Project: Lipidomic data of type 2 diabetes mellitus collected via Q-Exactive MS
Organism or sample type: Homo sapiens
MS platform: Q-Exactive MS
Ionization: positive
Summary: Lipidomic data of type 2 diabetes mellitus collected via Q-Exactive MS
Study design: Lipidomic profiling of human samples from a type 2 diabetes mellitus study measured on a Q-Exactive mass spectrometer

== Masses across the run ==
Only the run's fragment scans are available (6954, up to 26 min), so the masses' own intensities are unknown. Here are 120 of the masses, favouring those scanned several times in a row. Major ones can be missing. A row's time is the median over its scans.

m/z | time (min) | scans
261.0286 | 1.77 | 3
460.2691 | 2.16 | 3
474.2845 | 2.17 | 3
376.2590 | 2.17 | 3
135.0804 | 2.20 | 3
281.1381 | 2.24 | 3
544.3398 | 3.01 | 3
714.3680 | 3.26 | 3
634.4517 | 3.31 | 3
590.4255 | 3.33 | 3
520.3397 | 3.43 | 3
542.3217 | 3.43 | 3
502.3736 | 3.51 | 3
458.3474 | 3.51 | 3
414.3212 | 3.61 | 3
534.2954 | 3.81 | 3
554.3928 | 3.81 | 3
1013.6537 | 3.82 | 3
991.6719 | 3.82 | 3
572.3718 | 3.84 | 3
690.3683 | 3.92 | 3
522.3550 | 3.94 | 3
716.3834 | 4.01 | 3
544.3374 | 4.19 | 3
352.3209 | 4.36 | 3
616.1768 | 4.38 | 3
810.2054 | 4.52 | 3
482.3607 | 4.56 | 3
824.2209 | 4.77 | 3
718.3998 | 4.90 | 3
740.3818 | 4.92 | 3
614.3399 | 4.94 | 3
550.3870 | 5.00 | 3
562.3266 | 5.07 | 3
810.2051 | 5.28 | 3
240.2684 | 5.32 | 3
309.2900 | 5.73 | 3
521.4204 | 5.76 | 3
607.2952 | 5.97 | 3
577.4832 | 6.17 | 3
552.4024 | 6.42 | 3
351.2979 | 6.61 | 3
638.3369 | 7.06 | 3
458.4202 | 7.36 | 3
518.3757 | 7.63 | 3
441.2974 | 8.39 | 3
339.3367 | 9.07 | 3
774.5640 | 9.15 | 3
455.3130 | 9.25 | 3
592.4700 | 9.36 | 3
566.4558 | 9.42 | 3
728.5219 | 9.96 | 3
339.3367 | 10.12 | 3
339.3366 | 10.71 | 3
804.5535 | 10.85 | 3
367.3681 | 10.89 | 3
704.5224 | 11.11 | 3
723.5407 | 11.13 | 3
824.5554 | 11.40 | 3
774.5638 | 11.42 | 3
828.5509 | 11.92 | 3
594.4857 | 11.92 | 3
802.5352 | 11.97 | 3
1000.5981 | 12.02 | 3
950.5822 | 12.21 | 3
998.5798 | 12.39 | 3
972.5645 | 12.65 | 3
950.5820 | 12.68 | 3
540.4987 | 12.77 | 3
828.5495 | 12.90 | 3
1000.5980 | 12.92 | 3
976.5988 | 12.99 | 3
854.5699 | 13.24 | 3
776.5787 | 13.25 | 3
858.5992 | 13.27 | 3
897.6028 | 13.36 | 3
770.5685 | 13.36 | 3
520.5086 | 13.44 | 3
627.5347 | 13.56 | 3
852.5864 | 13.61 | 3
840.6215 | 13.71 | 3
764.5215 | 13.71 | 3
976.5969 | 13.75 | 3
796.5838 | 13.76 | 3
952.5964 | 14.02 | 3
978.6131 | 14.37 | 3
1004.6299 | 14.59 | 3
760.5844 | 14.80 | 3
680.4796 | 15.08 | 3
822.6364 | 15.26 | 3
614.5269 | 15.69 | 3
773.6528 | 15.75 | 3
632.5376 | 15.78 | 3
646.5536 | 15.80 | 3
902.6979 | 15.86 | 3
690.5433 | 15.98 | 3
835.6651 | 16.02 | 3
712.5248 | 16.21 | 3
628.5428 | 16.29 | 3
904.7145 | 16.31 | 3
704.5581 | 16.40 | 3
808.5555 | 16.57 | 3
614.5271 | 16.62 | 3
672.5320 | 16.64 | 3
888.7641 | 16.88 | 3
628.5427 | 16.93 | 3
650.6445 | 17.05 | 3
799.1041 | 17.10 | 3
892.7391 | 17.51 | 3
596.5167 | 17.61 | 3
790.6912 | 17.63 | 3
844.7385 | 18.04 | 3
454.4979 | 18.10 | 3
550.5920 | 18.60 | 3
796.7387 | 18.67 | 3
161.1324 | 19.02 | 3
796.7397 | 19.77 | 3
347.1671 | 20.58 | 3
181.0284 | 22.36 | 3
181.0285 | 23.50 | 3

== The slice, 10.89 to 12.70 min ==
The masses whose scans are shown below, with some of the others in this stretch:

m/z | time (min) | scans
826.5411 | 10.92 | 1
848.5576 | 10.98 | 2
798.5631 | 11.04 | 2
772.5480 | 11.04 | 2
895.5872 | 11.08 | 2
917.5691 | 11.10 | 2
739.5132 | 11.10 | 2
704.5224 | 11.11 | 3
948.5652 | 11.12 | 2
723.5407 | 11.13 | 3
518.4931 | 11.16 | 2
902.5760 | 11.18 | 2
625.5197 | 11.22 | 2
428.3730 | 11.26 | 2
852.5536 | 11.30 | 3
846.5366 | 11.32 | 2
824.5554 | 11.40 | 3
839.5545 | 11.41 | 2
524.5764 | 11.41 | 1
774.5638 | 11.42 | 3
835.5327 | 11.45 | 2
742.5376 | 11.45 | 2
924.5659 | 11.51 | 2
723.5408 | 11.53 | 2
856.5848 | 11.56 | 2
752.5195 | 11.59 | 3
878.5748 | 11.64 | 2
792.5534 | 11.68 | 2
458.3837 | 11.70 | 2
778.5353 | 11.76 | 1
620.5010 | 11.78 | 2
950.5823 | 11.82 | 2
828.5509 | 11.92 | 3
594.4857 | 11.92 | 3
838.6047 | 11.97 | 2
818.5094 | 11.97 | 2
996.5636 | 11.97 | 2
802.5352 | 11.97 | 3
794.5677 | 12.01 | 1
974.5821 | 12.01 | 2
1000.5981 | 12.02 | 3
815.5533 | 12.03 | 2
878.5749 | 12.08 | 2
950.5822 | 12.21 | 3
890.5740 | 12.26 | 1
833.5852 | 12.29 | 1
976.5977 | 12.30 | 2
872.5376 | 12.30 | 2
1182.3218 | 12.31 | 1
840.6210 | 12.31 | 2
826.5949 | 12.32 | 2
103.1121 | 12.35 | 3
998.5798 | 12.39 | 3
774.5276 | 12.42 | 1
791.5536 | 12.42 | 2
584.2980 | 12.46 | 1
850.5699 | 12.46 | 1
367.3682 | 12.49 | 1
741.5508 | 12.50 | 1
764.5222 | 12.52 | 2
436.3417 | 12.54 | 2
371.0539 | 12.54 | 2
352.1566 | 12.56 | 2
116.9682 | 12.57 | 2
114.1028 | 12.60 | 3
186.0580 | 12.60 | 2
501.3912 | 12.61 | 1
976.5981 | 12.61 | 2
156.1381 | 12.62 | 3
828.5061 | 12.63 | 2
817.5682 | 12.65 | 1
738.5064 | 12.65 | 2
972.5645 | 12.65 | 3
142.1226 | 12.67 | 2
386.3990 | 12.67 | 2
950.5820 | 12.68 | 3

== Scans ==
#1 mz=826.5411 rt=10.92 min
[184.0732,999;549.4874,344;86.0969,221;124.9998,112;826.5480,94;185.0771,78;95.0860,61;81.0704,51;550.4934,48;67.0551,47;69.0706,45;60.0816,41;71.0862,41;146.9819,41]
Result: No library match. Formula: undetermined. By mass alone: 95.0860 C7H11+, 86.0969 C5H12N+, 81.0704 C6H9+.

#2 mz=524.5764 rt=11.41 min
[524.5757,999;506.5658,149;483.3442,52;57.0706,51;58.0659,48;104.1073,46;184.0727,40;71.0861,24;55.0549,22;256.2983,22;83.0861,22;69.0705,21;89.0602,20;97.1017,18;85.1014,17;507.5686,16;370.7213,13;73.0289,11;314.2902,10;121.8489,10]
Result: Ion C35H74NO+, likely [M+H]+ of C35H73NO; structure open. Confidence 0.90.
Peak assignments: 55.0549 C4H7+; 57.0706 C4H9+; 58.0659 C3H8N+; 69.0705 C5H9+; 71.0861 C5H11+; 83.0861 C6H11+; 85.1014 C6H13+; 97.1017 C7H13+; 104.1073 C5H14NO+; 506.5658 C35H72N+ (loss of H2O); 524.5757 C35H74NO+ (precursor)
Chance of each structure for C35H73NO [M+H]+: 0.08 18-(heptadecylamino)octadecan-7-ol, CCCCCCCCCCCCCCCCCNCCCCCCCCCCCC(O)CCCCCC; 0.07 CCCCCCCCCCCCCCCCCNCC(O)CCCCCCCCCCCCCCCC (in silico); 0.85 something else

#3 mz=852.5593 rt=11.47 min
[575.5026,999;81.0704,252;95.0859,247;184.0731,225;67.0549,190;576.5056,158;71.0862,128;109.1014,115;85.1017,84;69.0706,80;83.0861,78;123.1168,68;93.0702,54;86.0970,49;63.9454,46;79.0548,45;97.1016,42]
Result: Level 3: PI 34:2 | C43H79O13P | [M+NH4]+.
Peak assignments: 67.0549 C5H7+; 69.0706 C5H9+; 71.0862 C5H11+; 79.0548 C6H7+; 81.0704 C6H9+; 83.0861 C6H11+; 85.1017 C6H13+; 93.0702 C7H9+; 95.0859 C7H11+; 97.1016 C7H13+; 109.1014 C8H13+; 123.1168 C9H15+

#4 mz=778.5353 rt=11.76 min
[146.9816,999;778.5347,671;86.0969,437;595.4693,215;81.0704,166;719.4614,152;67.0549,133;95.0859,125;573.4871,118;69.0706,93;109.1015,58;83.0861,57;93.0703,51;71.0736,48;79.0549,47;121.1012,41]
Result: The ion is C42H78NNaO8P+. Confidence 0.94. Class: Glycerophospholipids.
Peak assignments: 67.0549 C5H7+; 69.0706 C5H9+; 79.0549 C6H7+; 81.0704 C6H9+; 83.0861 C6H11+; 86.0969 C5H12N+; 93.0703 C7H9+; 95.0859 C7H11+; 109.1015 C8H13+; 121.1012 C9H13+; 146.9816 C2H5NaO4P+; 573.4871 C35H66NaO4+; 778.5347 C42H78NNaO8P+ (precursor)

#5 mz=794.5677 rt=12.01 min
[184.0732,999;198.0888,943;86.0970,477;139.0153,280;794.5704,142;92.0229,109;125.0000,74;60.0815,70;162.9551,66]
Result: The ion is C45H81NO8P+. Confidence 0.98.
Peak assignments: 60.0815 C3H10N+; 86.0970 C5H12N+; 125.0000 C2H6O4P+; 139.0153 C3H8O4P+; 184.0732 C5H15NO4P+; 198.0888 C6H17NO4P+; 794.5704 C45H81NO8P+ (precursor)

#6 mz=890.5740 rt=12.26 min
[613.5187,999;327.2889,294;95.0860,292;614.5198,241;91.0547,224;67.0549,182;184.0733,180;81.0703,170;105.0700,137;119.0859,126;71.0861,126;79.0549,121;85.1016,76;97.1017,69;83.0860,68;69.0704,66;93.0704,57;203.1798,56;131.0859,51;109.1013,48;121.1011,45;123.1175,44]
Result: Lipid: PI 37:4 (C46H81O13P, [M+NH4]+).
Peak assignments: 67.0549 C5H7+; 69.0704 C5H9+; 71.0861 C5H11+; 79.0549 C6H7+; 81.0703 C6H9+; 83.0860 C6H11+; 85.1016 C6H13+; 91.0547 C7H7+; 93.0704 C7H9+; 95.0860 C7H11+; 97.1017 C7H13+; 105.0700 C8H9+; 109.1013 C8H13+; 119.0859 C9H11+; 121.1011 C9H13+; 123.1175 C9H15+; 131.0859 C10H11+; 203.1798 C15H23+

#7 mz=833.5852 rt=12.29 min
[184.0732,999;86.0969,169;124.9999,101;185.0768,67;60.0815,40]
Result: Tentatively the lipid PC 40:7 (C48H82NO8P, [M+H]+). The selected precursor is its M+1 isotope peak. Confidence 0.52.

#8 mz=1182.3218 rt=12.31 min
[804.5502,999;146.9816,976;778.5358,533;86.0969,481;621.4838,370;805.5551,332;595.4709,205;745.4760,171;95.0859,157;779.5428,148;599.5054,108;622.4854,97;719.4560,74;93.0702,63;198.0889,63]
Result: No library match. Formula: undetermined. By mass alone: 95.0859 C7H11+, 93.0702 C7H9+, 86.0969 C5H12N+.

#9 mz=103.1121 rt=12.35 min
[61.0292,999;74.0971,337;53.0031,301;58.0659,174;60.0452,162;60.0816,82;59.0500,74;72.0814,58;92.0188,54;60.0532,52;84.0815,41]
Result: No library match. Formula: undetermined. By mass alone: 74.0971 C4H12N+, 72.0814 C4H10N+.

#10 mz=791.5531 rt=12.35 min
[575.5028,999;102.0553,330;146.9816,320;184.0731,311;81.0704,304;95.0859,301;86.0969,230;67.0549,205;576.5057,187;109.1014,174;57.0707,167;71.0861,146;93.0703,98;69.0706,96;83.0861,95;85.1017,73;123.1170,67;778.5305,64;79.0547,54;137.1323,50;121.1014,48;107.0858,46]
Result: Tentative composition C41H80N2O10P+. This ion alone may not settle the call. Confidence 0.74.
Peak assignments: 57.0707 C4H9+; 67.0549 C5H7+; 69.0706 C5H9+; 71.0861 C5H11+; 79.0547 C6H7+; 81.0704 C6H9+; 83.0861 C6H11+; 85.1017 C6H13+; 86.0969 C5H12N+; 93.0703 C7H9+; 95.0859 C7H11+; 102.0553 C4H8NO2+; 107.0858 C8H11+; 109.1014 C8H13+; 121.1014 C9H13+; 123.1170 C9H15+; 137.1323 C10H17+; 184.0731 C5H15NO4P+; 575.5028 C32H67N2O6+

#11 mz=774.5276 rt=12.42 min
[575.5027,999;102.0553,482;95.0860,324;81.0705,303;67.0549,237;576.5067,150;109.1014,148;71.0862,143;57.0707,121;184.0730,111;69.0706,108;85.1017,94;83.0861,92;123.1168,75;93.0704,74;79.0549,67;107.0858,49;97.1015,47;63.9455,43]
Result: The ion is C41H77NO10P+. Confidence 0.97.
Peak assignments: 57.0707 C4H9+; 67.0549 C5H7+; 69.0706 C5H9+; 71.0862 C5H11+; 79.0549 C6H7+; 81.0705 C6H9+; 83.0861 C6H11+; 85.1017 C6H13+; 93.0704 C7H9+; 95.0860 C7H11+; 97.1015 C7H13+; 102.0553 C4H8NO2+; 107.0858 C8H11+; 109.1014 C8H13+; 123.1168 C9H15+; 184.0730 C5H15NO4P+

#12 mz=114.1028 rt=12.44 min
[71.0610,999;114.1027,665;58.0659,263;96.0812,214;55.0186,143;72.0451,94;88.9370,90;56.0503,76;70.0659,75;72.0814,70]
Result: Ion C5H12N3+, likely [M+H]+ of C5H11N3; structure open. Confidence 0.73.
Peak assignments: 56.0503 C3H6N+ (loss of C2H6N2); 58.0659 C3H8N+ (loss of C2H4N2); 70.0659 C4H8N+ (loss of CH4N2); 71.0610 C3H7N2+ (loss of C2H5N); 72.0814 C4H10N+ (loss of CH2N2); 114.1027 C5H12N3+ (precursor)

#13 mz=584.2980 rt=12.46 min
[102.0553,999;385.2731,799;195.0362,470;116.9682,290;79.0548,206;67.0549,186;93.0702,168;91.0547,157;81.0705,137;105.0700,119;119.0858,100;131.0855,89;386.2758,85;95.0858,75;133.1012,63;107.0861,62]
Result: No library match. Formula: undetermined. By mass alone: 133.1012 C10H13+, 131.0855 C10H11+, 119.0858 C9H11+, 107.0861 C8H11+, 105.0700 C8H9+, 102.0553 C4H8NO2+, 95.0858 C7H11+, 93.0702 C7H9+, 91.0547 C7H7+, 81.0705 C6H9+, 79.0548 C6H7+, 67.0549 C5H7+.

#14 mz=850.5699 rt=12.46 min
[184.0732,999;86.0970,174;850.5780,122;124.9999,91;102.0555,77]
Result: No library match. Formula: undetermined. By mass alone: 102.0555 C4H8NO2+, 86.0970 C5H12N+.

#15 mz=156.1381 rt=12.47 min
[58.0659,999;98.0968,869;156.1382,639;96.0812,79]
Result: Tentatively Triacetonamine, CC1(C)CC(=O)CC(C)(C)N1 (C9H17NO, [M+H]+). Confidence 0.66.
Peak assignments: 58.0659 C3H8N+ (loss of C6H10O); 96.0812 C6H10N+ (loss of C3H8O); 98.0968 C6H12N+ (loss of C3H6O); 156.1382 C9H18NO+ (precursor)
Chance of each structure for C9H17NO [M+H]+: 0.66 Triacetonamine, CC1(C)CC(=O)CC(C)(C)N1; 0.34 something else

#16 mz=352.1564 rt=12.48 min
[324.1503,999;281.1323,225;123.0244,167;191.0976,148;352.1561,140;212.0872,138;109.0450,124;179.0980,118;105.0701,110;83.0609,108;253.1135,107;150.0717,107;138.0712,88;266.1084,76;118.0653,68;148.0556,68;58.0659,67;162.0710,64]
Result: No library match. Formula: undetermined. By mass alone: 118.0653 C8H8N+, 105.0701 C8H9+, 83.0609 C4H7N2+.

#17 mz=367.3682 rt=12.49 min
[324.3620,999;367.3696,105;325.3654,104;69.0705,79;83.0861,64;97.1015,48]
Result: Ion C23H47N2O+, likely [M+H]+ of C23H46N2O; structure open.

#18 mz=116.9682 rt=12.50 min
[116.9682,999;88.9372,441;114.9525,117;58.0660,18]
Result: Likely inorganic or metal-containing ion. Confidence 0.80.

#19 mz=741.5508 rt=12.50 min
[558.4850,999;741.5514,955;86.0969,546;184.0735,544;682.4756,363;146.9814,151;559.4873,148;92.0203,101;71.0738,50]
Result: The ion is C39H79N2NaO7P+.

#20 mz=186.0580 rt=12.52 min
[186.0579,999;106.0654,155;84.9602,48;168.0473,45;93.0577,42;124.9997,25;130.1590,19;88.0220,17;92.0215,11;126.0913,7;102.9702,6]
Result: Tentative composition C8H12NO2S+. This spectrum alone may not be enough to confirm it. Confidence 0.82.
Peak assignments: 88.0220 C3H6NS+ (loss of C5H6O2); 93.0577 C6H7N+•; 106.0654 C7H8N+ (loss of CH4O2S); 126.0913 C7H12NO+ (loss of COS); 168.0473 C8H10NOS+ (loss of H2O); 186.0579 C8H12NO2S+ (precursor)

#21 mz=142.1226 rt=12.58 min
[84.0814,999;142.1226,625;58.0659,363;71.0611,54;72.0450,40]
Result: Ion C8H16NO+, likely [M+H]+ of C8H15NO; structure open. Confidence 0.72.
Peak assignments: 58.0659 C3H8N+ (loss of C5H8O); 72.0450 C3H6NO+ (loss of C5H10); 84.0814 C5H10N+ (loss of C3H6O); 142.1226 C8H16NO+ (precursor)

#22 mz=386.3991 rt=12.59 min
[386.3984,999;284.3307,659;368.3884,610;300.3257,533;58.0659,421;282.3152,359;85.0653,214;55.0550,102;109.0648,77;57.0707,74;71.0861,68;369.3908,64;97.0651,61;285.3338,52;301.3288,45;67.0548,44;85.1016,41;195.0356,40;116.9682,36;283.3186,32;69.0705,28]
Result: The ion is C24H52NO2+.

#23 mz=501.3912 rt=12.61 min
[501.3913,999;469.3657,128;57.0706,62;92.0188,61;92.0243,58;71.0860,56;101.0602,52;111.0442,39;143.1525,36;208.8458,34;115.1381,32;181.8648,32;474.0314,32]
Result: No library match. Formula: undetermined. Neutral losses: CH4O to 469.3657. By mass alone: 111.0442 C6H7O2+, 101.0602 C5H9O2+, 92.0243 C4H2N3+, 71.0860 C5H11+, 57.0706 C4H9+.

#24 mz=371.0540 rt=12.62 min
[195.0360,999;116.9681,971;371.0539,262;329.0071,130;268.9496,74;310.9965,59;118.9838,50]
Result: Likely metal adduct ion. Confidence 0.78.

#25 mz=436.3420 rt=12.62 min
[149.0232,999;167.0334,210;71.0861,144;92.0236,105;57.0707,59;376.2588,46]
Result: Ion C26H46NO4+, likely [M+NH4]+ of C26H42O4; structure open. Confidence 0.91. Class: Benzene and substituted derivatives.
Peak assignments: 57.0707 C4H9+; 71.0861 C5H11+; 149.0232 C8H5O3+; 167.0334 C8H7O4+
Chance of each structure for C26H42O4 [M+NH4]+: 0.11 Dinonyl phthalate, CCCCCCCCCOC(=O)c1ccccc1C(=O)OCCCCCCCCC; 0.05 Octyl decyl phthalate, CCCCCCCCCCOC(=O)c1ccccc1C(=O)OCCCCCCCC; 0.04 1-O-heptyl 2-O-undecyl benzene-1,2-dicarboxylate, CCCCCCCCCCCOC(=O)c1ccccc1C(=O)OCCCCCCC; 0.03 bis(2-ethylheptyl) benzene-1,2-dicarboxylate, CCCCCC(CC)COC(=O)c1ccccc1C(=O)OCC(CC)CCCCC; 0.77 something else

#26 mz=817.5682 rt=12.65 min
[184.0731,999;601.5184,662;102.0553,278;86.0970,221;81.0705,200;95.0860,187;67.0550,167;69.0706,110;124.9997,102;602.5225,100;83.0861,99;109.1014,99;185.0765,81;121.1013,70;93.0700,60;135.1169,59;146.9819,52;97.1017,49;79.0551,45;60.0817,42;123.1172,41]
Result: Tentative composition C43H82N2O10P+. This ion alone may not settle the call. Confidence 0.54.
Peak assignments: 60.0817 C3H10N+; 67.0550 C5H7+; 69.0706 C5H9+; 79.0551 C6H7+; 81.0705 C6H9+; 83.0861 C6H11+; 86.0970 C5H12N+; 93.0700 C7H9+; 95.0860 C7H11+; 97.1017 C7H13+; 102.0553 C4H8NO2+; 109.1014 C8H13+; 121.1013 C9H13+; 123.1172 C9H15+; 124.9997 C2H6O4P+; 135.1169 C10H15+; 184.0731 C5H15NO4P+; 601.5184 C34H69N2O6+

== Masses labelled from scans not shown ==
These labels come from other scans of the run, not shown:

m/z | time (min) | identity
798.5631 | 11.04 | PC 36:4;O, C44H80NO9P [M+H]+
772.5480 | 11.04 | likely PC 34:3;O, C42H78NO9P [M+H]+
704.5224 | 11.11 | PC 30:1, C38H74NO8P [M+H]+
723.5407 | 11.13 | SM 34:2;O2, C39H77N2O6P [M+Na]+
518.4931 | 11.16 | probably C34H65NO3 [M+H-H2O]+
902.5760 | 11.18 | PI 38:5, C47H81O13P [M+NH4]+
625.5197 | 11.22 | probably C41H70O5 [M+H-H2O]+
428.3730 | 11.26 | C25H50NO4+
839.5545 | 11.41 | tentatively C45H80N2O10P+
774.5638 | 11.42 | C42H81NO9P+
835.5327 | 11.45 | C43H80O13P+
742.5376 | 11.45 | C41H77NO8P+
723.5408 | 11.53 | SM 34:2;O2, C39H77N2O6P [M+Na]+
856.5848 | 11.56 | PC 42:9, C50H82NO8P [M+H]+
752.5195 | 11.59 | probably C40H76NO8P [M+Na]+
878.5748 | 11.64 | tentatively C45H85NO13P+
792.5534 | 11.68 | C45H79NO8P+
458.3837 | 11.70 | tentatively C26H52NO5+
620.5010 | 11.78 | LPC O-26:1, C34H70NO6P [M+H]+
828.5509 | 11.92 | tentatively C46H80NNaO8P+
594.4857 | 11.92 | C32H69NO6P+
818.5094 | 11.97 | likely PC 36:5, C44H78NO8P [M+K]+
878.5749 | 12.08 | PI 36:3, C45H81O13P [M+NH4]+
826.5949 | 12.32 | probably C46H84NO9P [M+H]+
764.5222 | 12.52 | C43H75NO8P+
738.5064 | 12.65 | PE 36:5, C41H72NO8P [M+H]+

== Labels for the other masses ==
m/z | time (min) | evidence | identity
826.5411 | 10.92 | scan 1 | no label
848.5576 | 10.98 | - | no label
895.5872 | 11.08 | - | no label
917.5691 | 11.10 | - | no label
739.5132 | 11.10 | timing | probably [M+K]+ of the molecule that gives 723.5407 (SM 34:2;O2)
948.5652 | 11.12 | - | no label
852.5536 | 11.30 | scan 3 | PI 34:2, C43H79O13P [M+NH4]+
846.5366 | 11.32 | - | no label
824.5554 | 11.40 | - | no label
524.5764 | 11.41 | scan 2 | probably C35H73NO [M+H]+
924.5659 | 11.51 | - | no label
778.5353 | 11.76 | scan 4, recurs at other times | C42H78NNaO8P+ (perhaps background, or a peak's tail)
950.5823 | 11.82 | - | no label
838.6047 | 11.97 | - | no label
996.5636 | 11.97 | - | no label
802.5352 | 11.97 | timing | probably [M+Na]+ of the molecule that gives 818.5094 (likely PC 36:5)
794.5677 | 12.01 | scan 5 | C45H81NO8P+
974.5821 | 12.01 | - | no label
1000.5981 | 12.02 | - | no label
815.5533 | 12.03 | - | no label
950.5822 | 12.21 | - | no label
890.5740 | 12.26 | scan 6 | PI 37:4, C46H81O13P [M+NH4]+
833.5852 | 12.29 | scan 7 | perhaps an isotope peak of C48H83NO8P+
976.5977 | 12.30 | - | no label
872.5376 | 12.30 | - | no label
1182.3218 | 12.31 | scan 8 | no label
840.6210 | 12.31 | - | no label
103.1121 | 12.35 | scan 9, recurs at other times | no label (perhaps background, or a peak's tail)
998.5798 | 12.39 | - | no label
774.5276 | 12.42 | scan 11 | C41H77NO10P+
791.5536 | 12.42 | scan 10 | tentatively C41H80N2O10P+
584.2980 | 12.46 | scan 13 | no label
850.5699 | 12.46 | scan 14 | no label
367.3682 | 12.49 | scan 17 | probably C23H46N2O [M+H]+
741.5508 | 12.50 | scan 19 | probably C39H79N2NaO7P+
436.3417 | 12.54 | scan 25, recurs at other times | probably C26H42O4 [M+NH4]+ (perhaps background, or a peak's tail)
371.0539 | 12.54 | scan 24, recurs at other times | probably a metal adduct ion (perhaps background, or a peak's tail)
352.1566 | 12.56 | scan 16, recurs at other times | no label (perhaps background, or a peak's tail)
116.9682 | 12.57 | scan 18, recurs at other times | probably an inorganic or metal-containing ion (perhaps background, or a peak's tail)
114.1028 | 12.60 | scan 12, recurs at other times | probably C5H11N3 [M+H]+ (perhaps background, or a peak's tail)
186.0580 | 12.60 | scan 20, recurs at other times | tentatively C8H12NO2S+ (perhaps background, or a peak's tail)
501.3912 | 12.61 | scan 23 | no label
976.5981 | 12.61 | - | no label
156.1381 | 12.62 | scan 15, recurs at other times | tentatively Triacetonamine, C9H17NO [M+H]+, usually a lab contaminant (perhaps background, or a peak's tail)
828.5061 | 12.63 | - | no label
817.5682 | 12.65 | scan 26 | tentatively C43H82N2O10P+
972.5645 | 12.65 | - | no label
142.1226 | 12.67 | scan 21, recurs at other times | probably C8H15NO [M+H]+ (perhaps background, or a peak's tail)
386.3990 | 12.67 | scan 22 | probably C24H52NO2+
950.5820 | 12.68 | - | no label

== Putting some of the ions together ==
- At 11.13 min, 2 masses probably come from one molecule, SM 34:2;O2 (C39H77N2O6P): 723.5407 [M+Na]+ and 739.5132 [M+K]+.
- At 11.97 min, 2 masses probably come from one molecule, likely PC 36:5 (C44H78NO8P): 818.5094 [M+K]+ and 802.5352 [M+Na]+.